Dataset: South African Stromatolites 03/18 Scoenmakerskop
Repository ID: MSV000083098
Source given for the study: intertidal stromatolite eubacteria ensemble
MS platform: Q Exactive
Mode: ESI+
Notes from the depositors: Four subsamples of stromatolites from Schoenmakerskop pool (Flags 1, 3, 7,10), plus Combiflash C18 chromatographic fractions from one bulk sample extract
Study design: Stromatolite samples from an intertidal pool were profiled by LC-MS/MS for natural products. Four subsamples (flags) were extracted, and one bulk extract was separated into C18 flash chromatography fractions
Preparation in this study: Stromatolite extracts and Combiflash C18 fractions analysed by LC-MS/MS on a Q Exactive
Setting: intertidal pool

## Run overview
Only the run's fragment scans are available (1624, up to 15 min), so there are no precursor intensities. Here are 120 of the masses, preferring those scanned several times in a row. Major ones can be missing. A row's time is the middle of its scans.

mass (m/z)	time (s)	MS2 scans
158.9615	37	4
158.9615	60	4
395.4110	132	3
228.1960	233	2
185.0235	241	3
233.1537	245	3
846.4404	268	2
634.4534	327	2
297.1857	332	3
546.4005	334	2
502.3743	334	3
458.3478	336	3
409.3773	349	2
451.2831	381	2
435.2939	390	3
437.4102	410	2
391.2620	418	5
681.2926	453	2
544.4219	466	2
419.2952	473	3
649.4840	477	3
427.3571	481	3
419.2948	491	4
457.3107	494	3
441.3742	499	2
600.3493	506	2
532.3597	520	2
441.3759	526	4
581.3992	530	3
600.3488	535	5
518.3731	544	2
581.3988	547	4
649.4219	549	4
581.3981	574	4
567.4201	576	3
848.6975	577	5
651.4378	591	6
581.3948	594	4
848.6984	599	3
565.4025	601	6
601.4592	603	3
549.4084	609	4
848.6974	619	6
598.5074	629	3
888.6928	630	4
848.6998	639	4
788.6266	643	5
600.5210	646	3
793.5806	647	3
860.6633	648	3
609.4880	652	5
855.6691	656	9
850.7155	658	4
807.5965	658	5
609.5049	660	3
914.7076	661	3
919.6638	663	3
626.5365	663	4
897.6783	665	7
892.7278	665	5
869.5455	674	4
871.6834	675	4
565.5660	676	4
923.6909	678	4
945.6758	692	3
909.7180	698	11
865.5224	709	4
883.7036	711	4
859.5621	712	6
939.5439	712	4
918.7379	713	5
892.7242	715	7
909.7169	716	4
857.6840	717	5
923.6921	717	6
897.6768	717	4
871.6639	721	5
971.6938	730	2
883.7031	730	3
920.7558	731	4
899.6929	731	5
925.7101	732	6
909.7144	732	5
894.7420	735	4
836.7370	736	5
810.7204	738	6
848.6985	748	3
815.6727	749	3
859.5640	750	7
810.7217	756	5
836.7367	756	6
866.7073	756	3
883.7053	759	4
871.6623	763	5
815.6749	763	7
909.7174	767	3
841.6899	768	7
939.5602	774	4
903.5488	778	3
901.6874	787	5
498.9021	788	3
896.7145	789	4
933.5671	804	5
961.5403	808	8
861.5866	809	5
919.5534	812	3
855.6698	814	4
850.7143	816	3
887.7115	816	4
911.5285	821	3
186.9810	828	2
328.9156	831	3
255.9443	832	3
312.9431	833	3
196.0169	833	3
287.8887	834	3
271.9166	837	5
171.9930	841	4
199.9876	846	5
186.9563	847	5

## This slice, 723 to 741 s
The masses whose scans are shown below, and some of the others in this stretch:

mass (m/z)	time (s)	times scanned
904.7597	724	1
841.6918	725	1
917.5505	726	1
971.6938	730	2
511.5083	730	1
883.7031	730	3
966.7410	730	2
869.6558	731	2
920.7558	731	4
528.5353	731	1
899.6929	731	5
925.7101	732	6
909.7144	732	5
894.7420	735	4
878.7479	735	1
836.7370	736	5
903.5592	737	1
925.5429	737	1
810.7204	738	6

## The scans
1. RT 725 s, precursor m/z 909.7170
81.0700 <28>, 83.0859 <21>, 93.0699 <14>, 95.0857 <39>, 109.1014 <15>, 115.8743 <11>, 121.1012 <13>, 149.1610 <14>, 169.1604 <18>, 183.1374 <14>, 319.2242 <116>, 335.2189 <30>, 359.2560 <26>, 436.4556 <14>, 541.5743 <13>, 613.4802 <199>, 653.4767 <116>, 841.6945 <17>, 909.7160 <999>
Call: Ion C55H98NaO8+, likely [M+Na]+ of C55H98O8; structure open. Confidence 0.82. Likely class: Glycerolipids.
Peak assignments: m/z 81.0700 C6H9+ | m/z 83.0859 C6H11+ | m/z 93.0699 C7H9+ | m/z 95.0857 C7H11+ | m/z 109.1014 C8H13+ | m/z 121.1012 C9H13+ | m/z 183.1374 C11H19O2+ | m/z 319.2242 C18H32NaO3+ | m/z 335.2189 C18H32NaO4+ | m/z 359.2560 C21H36NaO3+ | m/z 613.4802 C37H66NaO5+ | m/z 653.4767 C39H66NaO6+ | m/z 841.6945 C53H93O7+ | m/z 909.7160 precursor

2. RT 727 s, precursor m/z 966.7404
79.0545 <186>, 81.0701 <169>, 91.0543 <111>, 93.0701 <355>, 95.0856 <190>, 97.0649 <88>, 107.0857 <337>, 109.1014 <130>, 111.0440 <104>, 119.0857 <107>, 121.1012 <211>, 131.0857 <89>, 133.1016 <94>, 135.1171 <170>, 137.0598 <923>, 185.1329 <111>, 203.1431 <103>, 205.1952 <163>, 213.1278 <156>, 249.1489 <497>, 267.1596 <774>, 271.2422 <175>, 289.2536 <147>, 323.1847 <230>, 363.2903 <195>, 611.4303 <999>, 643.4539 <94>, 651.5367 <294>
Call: Low-mass fragments fit 135.1171 C10H15+, 133.1016 C10H13+, 131.0857 C10H11+, 121.1012 C9H13+, 119.0857 C9H11+, 111.0440 C6H7O2+, 109.1014 C8H13+, 107.0857 C8H11+, 97.0649 C6H9O+, 95.0856 C7H11+, 93.0701 C7H9+, 91.0543 C7H7+, 81.0701 C6H9+, 79.0545 C6H7+.

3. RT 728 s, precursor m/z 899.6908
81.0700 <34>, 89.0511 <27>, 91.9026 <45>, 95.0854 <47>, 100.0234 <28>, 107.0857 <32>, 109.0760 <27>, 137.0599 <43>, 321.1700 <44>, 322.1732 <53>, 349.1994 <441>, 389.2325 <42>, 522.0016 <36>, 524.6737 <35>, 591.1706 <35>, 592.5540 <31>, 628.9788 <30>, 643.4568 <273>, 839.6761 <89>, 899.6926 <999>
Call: Low-mass fragments fit 109.0760 C6H9N2+, 107.0857 C8H11+, 95.0854 C7H11+, 81.0700 C6H9+.

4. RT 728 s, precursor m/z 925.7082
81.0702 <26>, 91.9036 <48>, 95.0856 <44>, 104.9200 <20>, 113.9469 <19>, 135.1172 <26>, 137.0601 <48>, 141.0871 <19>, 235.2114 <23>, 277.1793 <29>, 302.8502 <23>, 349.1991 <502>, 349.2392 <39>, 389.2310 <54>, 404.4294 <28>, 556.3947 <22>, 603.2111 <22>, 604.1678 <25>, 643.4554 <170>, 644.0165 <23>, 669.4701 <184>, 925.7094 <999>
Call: Low-mass fragments fit 137.0601 C8H9O2+, 135.1172 C10H15+, 95.0856 C7H11+, 81.0702 C6H9+.

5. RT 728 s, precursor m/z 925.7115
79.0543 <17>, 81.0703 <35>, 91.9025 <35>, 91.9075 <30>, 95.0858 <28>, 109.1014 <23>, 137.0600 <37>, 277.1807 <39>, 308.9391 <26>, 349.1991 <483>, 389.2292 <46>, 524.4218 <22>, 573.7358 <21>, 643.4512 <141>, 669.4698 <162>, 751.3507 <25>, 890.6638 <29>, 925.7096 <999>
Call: Low-mass fragments fit 137.0600 C8H9O2+, 95.0858 C7H11+, 81.0703 C6H9+.

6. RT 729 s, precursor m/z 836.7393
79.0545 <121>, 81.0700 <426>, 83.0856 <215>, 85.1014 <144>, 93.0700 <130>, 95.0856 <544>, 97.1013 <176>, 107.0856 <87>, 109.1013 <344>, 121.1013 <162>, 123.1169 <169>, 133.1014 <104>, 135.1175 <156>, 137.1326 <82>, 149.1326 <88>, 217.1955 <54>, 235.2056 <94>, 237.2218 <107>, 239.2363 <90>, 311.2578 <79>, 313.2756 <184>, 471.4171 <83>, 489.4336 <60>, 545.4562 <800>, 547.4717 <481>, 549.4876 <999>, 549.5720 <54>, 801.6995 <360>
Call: Ion formula probably C51H98NO7+.
Peak assignments: m/z 79.0545 C6H7+ | m/z 81.0700 C6H9+ | m/z 83.0856 C6H11+ | m/z 85.1014 C6H13+ | m/z 93.0700 C7H9+ | m/z 95.0856 C7H11+ | m/z 97.1013 C7H13+ | m/z 107.0856 C8H11+ | m/z 109.1013 C8H13+ | m/z 121.1013 C9H13+ | m/z 123.1169 C9H15+ | m/z 133.1014 C10H13+ | m/z 135.1175 C10H15+ | m/z 137.1326 C10H17+ | m/z 149.1326 C11H17+ | m/z 217.1955 C16H25+ | m/z 235.2056 C16H27O+ | m/z 237.2218 C16H29O+ | m/z 239.2363 C16H31O+ | m/z 311.2578 C19H35O3+ | m/z 313.2756 C22H35N+• | m/z 547.4717 C35H63O4+ | m/z 549.4876 C35H65O4+ | m/z 801.6995 C51H93O6+

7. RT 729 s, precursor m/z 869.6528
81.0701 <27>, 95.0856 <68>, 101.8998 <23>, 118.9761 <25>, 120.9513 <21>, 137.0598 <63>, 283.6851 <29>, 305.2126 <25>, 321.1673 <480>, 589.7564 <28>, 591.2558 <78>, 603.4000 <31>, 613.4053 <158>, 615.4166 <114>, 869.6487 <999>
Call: Low-mass fragments fit 95.0856 C7H11+, 81.0701 C6H9+.

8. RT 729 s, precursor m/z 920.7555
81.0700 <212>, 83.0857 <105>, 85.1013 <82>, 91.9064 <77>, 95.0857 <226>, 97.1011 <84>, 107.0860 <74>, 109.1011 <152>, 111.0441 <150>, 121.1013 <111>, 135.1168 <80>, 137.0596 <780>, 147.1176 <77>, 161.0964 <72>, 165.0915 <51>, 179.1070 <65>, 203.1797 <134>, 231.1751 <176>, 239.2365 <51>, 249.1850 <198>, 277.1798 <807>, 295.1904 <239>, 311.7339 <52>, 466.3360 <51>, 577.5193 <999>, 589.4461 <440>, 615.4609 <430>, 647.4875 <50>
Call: Low-mass fragments fit 165.0915 C10H13O2+, 147.1176 C11H15+, 135.1168 C10H15+, 121.1013 C9H13+, 111.0441 C6H7O2+, 109.1011 C8H13+, 107.0860 C8H11+, 97.1011 C7H13+, 95.0857 C7H11+, 85.1013 C6H13+, 83.0857 C6H11+, 81.0700 C6H9+.

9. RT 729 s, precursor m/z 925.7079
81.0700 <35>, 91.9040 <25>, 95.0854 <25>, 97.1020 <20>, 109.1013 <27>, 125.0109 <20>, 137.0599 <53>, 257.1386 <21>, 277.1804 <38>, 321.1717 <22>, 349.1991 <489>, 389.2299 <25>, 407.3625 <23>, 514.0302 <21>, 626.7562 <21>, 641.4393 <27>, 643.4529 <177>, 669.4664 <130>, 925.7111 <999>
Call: Low-mass fragments fit 109.1013 C8H13+, 95.0854 C7H11+, 81.0700 C6H9+.

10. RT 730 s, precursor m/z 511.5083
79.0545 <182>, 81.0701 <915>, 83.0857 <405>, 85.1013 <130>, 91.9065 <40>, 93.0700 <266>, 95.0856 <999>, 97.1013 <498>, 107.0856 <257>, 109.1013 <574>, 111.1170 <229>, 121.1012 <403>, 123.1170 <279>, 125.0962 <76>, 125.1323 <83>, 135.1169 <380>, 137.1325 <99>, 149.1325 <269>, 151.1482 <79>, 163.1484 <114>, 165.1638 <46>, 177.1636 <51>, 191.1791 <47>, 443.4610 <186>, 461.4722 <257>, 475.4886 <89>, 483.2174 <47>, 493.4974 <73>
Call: Ion C33H67O3+, likely [M+H]+ of C33H66O3; structure open. Confidence 0.99. Likely class: Fatty Acyls.
Peak assignments: m/z 79.0545 C6H7+ | m/z 81.0701 C6H9+ | m/z 83.0857 C6H11+ | m/z 85.1013 C6H13+ | m/z 93.0700 C7H9+ | m/z 95.0856 C7H11+ | m/z 97.1013 C7H13+ | m/z 107.0856 C8H11+ | m/z 109.1013 C8H13+ | m/z 111.1170 C8H15+ | m/z 121.1012 C9H13+ | m/z 123.1170 C9H15+ | m/z 125.0962 C8H13O+ | m/z 125.1323 C9H17+ | m/z 135.1169 C10H15+ | m/z 137.1325 C10H17+ | m/z 149.1325 C11H17+ | m/z 151.1482 C11H19+ | m/z 163.1484 C12H19+ | m/z 165.1638 C12H21+ | m/z 177.1636 C13H21+ | m/z 191.1791 C14H23+ | m/z 443.4610 C32H59+ | m/z 461.4722 C32H61O+ | m/z 475.4886 C33H63O+ | m/z 493.4974 C33H65O2+

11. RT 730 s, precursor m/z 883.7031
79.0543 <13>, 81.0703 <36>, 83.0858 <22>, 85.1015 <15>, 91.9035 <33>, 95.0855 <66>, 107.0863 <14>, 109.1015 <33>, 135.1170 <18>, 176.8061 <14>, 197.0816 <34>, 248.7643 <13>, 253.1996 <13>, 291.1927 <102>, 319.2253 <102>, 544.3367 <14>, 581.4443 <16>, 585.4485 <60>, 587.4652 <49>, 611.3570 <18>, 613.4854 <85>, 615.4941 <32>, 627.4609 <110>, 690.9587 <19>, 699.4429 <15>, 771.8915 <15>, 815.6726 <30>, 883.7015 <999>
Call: Low-mass fragments fit 135.1170 C10H15+, 109.1015 C8H13+, 95.0855 C7H11+, 85.1015 C6H13+, 83.0858 C6H11+, 81.0703 C6H9+, 79.0543 C6H7+.

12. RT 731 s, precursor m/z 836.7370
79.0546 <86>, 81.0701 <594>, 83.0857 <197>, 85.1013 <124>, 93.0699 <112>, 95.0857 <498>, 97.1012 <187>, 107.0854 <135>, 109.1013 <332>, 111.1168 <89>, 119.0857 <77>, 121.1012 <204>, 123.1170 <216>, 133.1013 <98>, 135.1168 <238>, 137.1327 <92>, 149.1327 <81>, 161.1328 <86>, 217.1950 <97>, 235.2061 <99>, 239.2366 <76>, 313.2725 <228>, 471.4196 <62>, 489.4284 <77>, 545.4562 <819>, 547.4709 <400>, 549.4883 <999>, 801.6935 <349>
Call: Ion formula probably C51H98NO7+.
Peak assignments: m/z 79.0546 C6H7+ | m/z 81.0701 C6H9+ | m/z 83.0857 C6H11+ | m/z 85.1013 C6H13+ | m/z 93.0699 C7H9+ | m/z 95.0857 C7H11+ | m/z 97.1012 C7H13+ | m/z 107.0854 C8H11+ | m/z 109.1013 C8H13+ | m/z 111.1168 C8H15+ | m/z 119.0857 C9H11+ | m/z 121.1012 C9H13+ | m/z 123.1170 C9H15+ | m/z 133.1013 C10H13+ | m/z 135.1168 C10H15+ | m/z 137.1327 C10H17+ | m/z 149.1327 C11H17+ | m/z 161.1328 C12H17+ | m/z 217.1950 C16H25+ | m/z 235.2061 C16H27O+ | m/z 239.2366 C16H31O+ | m/z 547.4709 C35H63O4+ | m/z 549.4883 C35H65O4+

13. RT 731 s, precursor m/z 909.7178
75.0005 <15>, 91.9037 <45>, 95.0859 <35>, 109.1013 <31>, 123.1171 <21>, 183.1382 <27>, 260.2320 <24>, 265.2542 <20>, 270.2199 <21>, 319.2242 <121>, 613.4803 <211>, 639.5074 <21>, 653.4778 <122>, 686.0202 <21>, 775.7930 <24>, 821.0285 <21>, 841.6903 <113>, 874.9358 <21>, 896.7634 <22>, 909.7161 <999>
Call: Ion C55H98NaO8+, likely [M+Na]+ of C55H98O8; structure open. Confidence 0.79.
Peak assignments: m/z 95.0859 C7H11+ | m/z 109.1013 C8H13+ | m/z 123.1171 C9H15+ | m/z 183.1382 C11H19O2+ | m/z 319.2242 C18H32NaO3+ | m/z 613.4803 C37H66NaO5+ | m/z 653.4778 C39H66NaO6+ | m/z 909.7161 precursor

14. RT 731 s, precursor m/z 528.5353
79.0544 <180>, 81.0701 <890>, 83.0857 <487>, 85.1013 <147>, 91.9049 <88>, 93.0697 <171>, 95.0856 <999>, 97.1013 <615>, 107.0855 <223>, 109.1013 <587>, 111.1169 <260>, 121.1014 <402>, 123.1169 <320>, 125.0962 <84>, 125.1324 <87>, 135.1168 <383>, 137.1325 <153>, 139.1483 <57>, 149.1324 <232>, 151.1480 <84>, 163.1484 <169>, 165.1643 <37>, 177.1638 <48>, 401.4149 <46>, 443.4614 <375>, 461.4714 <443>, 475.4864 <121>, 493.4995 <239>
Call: Appears at about the same time as scan 10, and the two masses fit one molecule, C33H66O3, as [M+H]+ there and [M+NH4]+ here. That would make the ion C33H70NO3+.
Peak assignments: m/z 79.0544 C6H7+ | m/z 81.0701 C6H9+ | m/z 83.0857 C6H11+ | m/z 85.1013 C6H13+ | m/z 93.0697 C7H9+ | m/z 95.0856 C7H11+ | m/z 97.1013 C7H13+ | m/z 107.0855 C8H11+ | m/z 109.1013 C8H13+ | m/z 111.1169 C8H15+ | m/z 121.1014 C9H13+ | m/z 123.1169 C9H15+ | m/z 125.0962 C8H13O+ | m/z 125.1324 C9H17+ | m/z 135.1168 C10H15+ | m/z 137.1325 C10H17+ | m/z 139.1483 C10H19+ | m/z 149.1324 C11H17+ | m/z 151.1480 C11H19+ | m/z 163.1484 C12H19+ | m/z 177.1638 C13H21+ | m/z 443.4614 C32H59+ | m/z 461.4714 C32H61O+ | m/z 475.4864 C33H63O+ | m/z 493.4995 C33H65O2+

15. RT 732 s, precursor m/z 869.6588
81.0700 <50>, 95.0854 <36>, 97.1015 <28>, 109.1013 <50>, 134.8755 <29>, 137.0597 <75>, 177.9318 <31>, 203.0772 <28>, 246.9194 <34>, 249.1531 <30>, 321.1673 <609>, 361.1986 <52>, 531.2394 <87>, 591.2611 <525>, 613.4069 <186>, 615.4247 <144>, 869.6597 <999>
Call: Low-mass fragments fit 109.1013 C8H13+, 95.0854 C7H11+, 81.0700 C6H9+.

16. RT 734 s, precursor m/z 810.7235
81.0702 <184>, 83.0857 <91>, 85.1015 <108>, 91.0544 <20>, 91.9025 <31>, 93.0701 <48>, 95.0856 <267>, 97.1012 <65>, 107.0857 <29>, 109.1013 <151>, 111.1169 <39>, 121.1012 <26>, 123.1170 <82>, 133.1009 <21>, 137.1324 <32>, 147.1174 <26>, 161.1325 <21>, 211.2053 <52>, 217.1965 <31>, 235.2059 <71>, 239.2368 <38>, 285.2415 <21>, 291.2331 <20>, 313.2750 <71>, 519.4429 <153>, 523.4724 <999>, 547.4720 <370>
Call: Ion formula probably C49H96NO7+.
Peak assignments: m/z 81.0702 C6H9+ | m/z 83.0857 C6H11+ | m/z 85.1015 C6H13+ | m/z 93.0701 C7H9+ | m/z 95.0856 C7H11+ | m/z 97.1012 C7H13+ | m/z 109.1013 C8H13+ | m/z 123.1170 C9H15+ | m/z 211.2053 C14H27O+ | m/z 235.2059 C16H27O+ | m/z 313.2750 C19H37O3+ | m/z 523.4724 C33H63O4+

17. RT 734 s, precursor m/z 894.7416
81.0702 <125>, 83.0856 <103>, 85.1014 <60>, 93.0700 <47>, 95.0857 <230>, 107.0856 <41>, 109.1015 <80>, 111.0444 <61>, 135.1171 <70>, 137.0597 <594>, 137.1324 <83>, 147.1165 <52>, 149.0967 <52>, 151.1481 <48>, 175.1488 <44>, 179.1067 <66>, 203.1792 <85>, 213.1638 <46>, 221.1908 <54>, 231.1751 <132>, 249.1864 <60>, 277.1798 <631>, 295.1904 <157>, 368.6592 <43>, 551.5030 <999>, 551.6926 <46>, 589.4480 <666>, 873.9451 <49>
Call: Low-mass fragments fit 149.0967 C10H13O+, 147.1165 C11H15+, 137.1324 C10H17+, 135.1171 C10H15+, 111.0444 C6H7O2+, 109.1015 C8H13+, 95.0857 C7H11+, 85.1014 C6H13+, 83.0856 C6H11+, 81.0702 C6H9+.

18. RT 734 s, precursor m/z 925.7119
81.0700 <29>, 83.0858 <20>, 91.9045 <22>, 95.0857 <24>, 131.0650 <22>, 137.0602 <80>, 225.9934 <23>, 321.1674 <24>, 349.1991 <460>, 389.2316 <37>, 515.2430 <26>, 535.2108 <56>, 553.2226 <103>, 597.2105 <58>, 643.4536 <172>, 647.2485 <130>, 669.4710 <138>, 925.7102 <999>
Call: Low-mass fragments fit 137.0602 C8H9O2+, 95.0857 C7H11+, 81.0700 C6H9+.

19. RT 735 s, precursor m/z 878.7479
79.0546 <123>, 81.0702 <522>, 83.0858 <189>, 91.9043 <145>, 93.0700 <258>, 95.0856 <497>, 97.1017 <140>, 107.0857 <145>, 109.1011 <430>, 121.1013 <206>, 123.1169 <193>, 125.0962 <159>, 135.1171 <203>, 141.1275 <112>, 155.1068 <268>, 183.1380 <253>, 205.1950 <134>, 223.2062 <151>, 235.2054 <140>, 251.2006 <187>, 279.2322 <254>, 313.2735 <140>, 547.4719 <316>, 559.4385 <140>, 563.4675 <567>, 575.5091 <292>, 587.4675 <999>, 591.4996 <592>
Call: Low-mass fragments fit 155.1068 C9H15O2+, 141.1275 C9H17O+, 135.1171 C10H15+, 125.0962 C8H13O+, 123.1169 C9H15+, 121.1013 C9H13+, 109.1011 C8H13+, 107.0857 C8H11+, 97.1017 C7H13+, 95.0856 C7H11+, 93.0700 C7H9+, 83.0858 C6H11+, 81.0702 C6H9+, 79.0546 C6H7+.

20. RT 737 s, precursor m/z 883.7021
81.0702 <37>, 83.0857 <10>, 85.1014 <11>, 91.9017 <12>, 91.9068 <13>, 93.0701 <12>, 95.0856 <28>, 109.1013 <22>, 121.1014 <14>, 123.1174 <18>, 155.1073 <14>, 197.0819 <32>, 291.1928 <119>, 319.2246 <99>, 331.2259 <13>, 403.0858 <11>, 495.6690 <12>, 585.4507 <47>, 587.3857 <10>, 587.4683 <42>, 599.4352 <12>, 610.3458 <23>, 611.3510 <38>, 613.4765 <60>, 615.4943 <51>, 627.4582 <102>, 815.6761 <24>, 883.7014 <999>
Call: Low-mass fragments fit 155.1073 C9H15O2+, 123.1174 C9H15+, 121.1014 C9H13+, 109.1013 C8H13+, 95.0856 C7H11+, 93.0701 C7H9+, 85.1014 C6H13+, 83.0857 C6H11+, 81.0702 C6H9+.

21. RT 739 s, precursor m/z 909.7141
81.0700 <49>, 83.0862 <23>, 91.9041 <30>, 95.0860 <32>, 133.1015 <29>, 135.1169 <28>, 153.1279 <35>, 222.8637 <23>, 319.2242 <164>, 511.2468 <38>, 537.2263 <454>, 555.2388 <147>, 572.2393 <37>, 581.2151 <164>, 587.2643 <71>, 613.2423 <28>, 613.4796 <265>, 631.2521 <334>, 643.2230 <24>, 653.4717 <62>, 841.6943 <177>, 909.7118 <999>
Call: Ion formula probably C55H98NaO8+. A better scan would help confirm this.

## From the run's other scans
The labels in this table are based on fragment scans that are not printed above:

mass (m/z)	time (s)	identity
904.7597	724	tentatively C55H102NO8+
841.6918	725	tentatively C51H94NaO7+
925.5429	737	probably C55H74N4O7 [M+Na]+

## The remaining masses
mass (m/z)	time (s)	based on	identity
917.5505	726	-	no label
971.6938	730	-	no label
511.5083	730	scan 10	probably C33H66O3 [M+H]+
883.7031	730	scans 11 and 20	no label
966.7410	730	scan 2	no label
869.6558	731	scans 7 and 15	no label
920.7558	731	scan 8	no label
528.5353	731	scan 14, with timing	probably [M+NH4]+ of the molecule that gives 511.5083 (C33H66O3)
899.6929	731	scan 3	no label
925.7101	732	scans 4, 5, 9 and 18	no label
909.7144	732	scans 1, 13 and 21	probably C55H98O8 [M+Na]+
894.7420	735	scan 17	no label
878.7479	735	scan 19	no label
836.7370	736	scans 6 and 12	tentatively C51H98NO7+
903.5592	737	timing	probably [M+H]+ of the molecule that gives 925.5429 (C55H74N4O7)
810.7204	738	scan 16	tentatively C49H96NO7+

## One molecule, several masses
- At 730 s, 2 masses probably come from one molecule, C33H66O3: 511.5083 [M+H]+ and 528.5353 [M+NH4]+.
- At 737 s, 2 masses probably come from one molecule, C55H74N4O7: 925.5429 [M+Na]+ and 903.5592 [M+H]+.